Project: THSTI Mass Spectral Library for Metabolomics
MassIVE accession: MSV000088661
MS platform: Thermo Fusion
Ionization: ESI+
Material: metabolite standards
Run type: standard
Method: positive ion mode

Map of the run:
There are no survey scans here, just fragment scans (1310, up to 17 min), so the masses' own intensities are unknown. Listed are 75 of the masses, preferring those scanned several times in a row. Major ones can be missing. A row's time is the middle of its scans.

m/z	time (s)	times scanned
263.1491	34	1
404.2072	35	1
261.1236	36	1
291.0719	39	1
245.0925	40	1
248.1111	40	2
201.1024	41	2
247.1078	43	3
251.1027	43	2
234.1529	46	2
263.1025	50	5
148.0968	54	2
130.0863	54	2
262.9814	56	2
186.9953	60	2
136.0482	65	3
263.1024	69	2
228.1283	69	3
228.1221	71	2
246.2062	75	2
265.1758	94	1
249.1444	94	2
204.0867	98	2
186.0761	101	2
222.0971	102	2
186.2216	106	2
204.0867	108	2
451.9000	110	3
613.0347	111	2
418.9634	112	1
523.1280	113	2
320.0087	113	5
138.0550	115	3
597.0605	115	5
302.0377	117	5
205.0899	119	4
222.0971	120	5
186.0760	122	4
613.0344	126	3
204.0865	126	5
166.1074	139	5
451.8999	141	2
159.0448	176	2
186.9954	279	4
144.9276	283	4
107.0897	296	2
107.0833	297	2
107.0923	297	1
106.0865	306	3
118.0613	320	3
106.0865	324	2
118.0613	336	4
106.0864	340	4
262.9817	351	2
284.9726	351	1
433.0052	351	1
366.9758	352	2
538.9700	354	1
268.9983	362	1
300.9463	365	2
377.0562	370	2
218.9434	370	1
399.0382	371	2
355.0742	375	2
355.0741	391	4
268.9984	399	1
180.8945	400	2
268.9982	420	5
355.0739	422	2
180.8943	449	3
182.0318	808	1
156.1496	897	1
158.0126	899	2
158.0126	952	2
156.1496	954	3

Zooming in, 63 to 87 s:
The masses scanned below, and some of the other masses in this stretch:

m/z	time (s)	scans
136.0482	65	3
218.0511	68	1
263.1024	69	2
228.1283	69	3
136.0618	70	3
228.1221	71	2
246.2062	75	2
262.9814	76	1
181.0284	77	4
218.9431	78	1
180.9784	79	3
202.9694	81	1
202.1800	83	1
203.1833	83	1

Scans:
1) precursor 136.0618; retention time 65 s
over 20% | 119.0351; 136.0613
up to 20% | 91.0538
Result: Ion formula C5H6N5+; adduct and structure open. A better scan would help confirm this. (p = 0.98).
Annotated peaks:
- 119.0351 = C5H3N4+ (NH3 lost)
- 136.0613 = precursor

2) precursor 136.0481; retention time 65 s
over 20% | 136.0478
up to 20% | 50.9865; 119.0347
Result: Ion formula C4H7N3NaO+; adduct and structure open. Another ion of the same compound would help confirm this.

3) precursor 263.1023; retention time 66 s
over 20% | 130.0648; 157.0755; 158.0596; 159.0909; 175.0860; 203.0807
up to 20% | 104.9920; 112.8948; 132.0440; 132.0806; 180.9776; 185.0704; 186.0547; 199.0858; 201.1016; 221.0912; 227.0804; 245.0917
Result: C13H15N2O4+; most likely C13H14N2O4 as [M+H]+. No structure assigned. (p = 0.94). Class: Indoles and derivatives.
Ranked candidates for C13H14N2O4 [M+H]+:
- CC(=O)N1C(C(=O)O)CC2(O)c3ccccc3NC12, p=40%
- 2-acetamido-3-(2-oxo-1,3-dihydroindol-3-yl)propanoic acid, CC(=O)NC(CC1C(=O)Nc2ccccc21)C(=O)O, p=16%
- other, p=44%
Annotated peaks:
- 130.0648 = C9H8N+ (C4H7NO4 lost)
- 132.0440 = C8H6NO+ (C5H9NO3 lost)
- 132.0806 = C9H10N+ (C4H5NO4 lost)
- 157.0755 = C10H9N2+ (C3H6O4 lost)
- 158.0596 = C10H8NO+ (C3H7NO3 lost)
- 159.0909 = C10H11N2+ (C3H4O4 lost)
- 175.0860 = C10H11N2O+ (C3H4O3 lost)
- 185.0704 = C11H9N2O+ (C2H6O3 lost)
- 201.1016 = C12H13N2O+ (CH2O3 lost)
- 203.0807 = C11H11N2O2+ (C2H4O2 lost)
- 221.0912 = C11H13N2O3+ (C2H2O lost)
- 227.0804 = C13H11N2O2+ (2 H2O lost)
- 245.0917 = C13H13N2O3+ (H2O lost)

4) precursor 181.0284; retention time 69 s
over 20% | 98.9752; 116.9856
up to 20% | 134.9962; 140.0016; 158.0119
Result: Probably not a sample metabolite as such: calcium adduct ion, CaC6H9N2O2+. (p = 0.89)

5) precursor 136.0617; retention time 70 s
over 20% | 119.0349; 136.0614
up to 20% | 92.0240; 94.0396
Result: Ion formula C5H6N5+; adduct and structure open. (p = 1.00).
Annotated peaks:
- 92.0240 = C4H2N3+ (CH4N2 lost)
- 94.0396 = C4H4N3+ (CH2N2 lost)
- 119.0349 = C5H3N4+ (NH3 lost)
- 136.0614 = precursor

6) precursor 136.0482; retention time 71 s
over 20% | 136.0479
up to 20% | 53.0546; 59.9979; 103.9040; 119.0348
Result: Ion formula C4H7N3NaO+; adduct and structure open. Another ion of the same compound would help confirm this.

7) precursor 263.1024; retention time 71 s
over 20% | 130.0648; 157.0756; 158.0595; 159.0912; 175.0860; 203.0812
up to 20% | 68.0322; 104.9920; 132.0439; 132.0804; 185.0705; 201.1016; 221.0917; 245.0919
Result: C13H15N2O4+; most likely C13H14N2O4 as [M+H]+. No structure assigned. (p = 0.95). Class: Indoles and derivatives.
Ranked candidates for C13H14N2O4 [M+H]+:
- CC(=O)N1C(C(=O)O)CC2(O)c3ccccc3NC12, p=40%
- 2-acetamido-3-(2-oxo-1,3-dihydroindol-3-yl)propanoic acid, CC(=O)NC(CC1C(=O)Nc2ccccc21)C(=O)O, p=16%
- other, p=44%
Annotated peaks:
- 130.0648 = C9H8N+ (C4H7NO4 lost)
- 132.0439 = C8H6NO+ (C5H9NO3 lost)
- 132.0804 = C9H10N+ (C4H5NO4 lost)
- 157.0756 = C10H9N2+ (C3H6O4 lost)
- 158.0595 = C10H8NO+ (C3H7NO3 lost)
- 159.0912 = C10H11N2+ (C3H4O4 lost)
- 175.0860 = C10H11N2O+ (C3H4O3 lost)
- 185.0705 = C11H9N2O+ (C2H6O3 lost)
- 201.1016 = C12H13N2O+ (CH2O3 lost)
- 203.0812 = C11H11N2O2+ (C2H4O2 lost)
- 221.0917 = C11H13N2O3+ (C2H2O lost)
- 245.0919 = C13H13N2O3+ (H2O lost)

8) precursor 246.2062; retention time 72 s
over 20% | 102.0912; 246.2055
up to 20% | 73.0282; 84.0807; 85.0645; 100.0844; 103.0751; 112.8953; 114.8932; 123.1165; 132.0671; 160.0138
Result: Likely CC1(C)CC(OCCO)CC(C)(C)N1CCO (C13H27NO3, [M+H]+). (p = 0.70).
Ranked candidates for C13H27NO3 [M+H]+:
- CC1(C)CC(OCCO)CC(C)(C)N1CCO, p=70%
- 1,3-bis(2-hydroxyethyl)-2,2,6,6-tetramethylpiperidin-4-ol, CC1(C)CC(O)C(CCO)C(C)(C)N1CCO, p=3%
- other, p=27%
Annotated peaks:
- 73.0282 = C3H5O2+ (C10H23NO lost)
- 84.0807 = C5H10N+ tetrahydropyridinium (piperidine type)
- 85.0645 = C5H9O+ (C8H19NO2 lost)
- 102.0912 = C5H12NO+ (C8H16O2 lost)
- 103.0751 = C5H11O2+ (C8H17NO lost)
- 123.1165 = C9H15+
- 246.2055 = precursor

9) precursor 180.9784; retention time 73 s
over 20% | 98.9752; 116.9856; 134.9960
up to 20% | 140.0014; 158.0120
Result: Likely inorganic or metal-containing ion. (p = 0.80)

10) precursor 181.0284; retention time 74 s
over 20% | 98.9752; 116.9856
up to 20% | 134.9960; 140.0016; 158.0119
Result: Probably not a sample metabolite as such: calcium adduct ion, CaC6H9N2O2+. (p = 0.89)

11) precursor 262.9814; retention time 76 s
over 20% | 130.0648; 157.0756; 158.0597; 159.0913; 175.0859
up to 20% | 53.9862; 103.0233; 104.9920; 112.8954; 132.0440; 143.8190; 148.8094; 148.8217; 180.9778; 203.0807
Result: No confident match or formula.

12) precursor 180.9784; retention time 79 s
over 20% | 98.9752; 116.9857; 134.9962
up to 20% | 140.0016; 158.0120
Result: Likely inorganic or metal-containing ion. (p = 0.80)

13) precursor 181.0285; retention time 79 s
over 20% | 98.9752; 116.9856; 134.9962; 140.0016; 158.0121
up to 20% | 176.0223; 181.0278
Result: Probably not a sample metabolite as such: calcium adduct ion, CaC6H9N2O2+. (p = 0.89)

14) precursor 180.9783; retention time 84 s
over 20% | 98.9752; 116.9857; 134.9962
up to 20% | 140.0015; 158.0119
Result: Likely inorganic or metal-containing ion. (p = 0.80)

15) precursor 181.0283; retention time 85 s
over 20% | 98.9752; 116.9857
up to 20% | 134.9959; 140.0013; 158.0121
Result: Probably not a sample metabolite as such: calcium adduct ion, CaC6H9N2O2+. (p = 0.89)

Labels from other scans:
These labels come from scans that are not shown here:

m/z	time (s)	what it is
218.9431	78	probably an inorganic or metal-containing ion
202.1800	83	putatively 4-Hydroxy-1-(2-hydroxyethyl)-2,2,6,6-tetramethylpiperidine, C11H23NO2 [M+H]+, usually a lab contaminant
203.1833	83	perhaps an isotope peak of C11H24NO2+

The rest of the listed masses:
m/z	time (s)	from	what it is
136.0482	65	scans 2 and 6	probably C4H7N3NaO+
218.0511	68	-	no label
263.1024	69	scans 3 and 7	probably C13H14N2O4 [M+H]+
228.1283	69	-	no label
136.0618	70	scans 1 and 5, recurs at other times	probably C5H6N5+ (perhaps background, or a peak's tail)
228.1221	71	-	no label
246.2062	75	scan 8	likely CC1(C)CC(OCCO)CC(C)(C)N1CCO, C13H27NO3 [M+H]+, usually a lab contaminant
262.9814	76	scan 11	no label
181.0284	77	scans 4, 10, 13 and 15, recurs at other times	probably a calcium adduct ion (perhaps background, or a peak's tail)
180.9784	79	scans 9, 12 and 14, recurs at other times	probably an inorganic or metal-containing ion (perhaps background, or a peak's tail)
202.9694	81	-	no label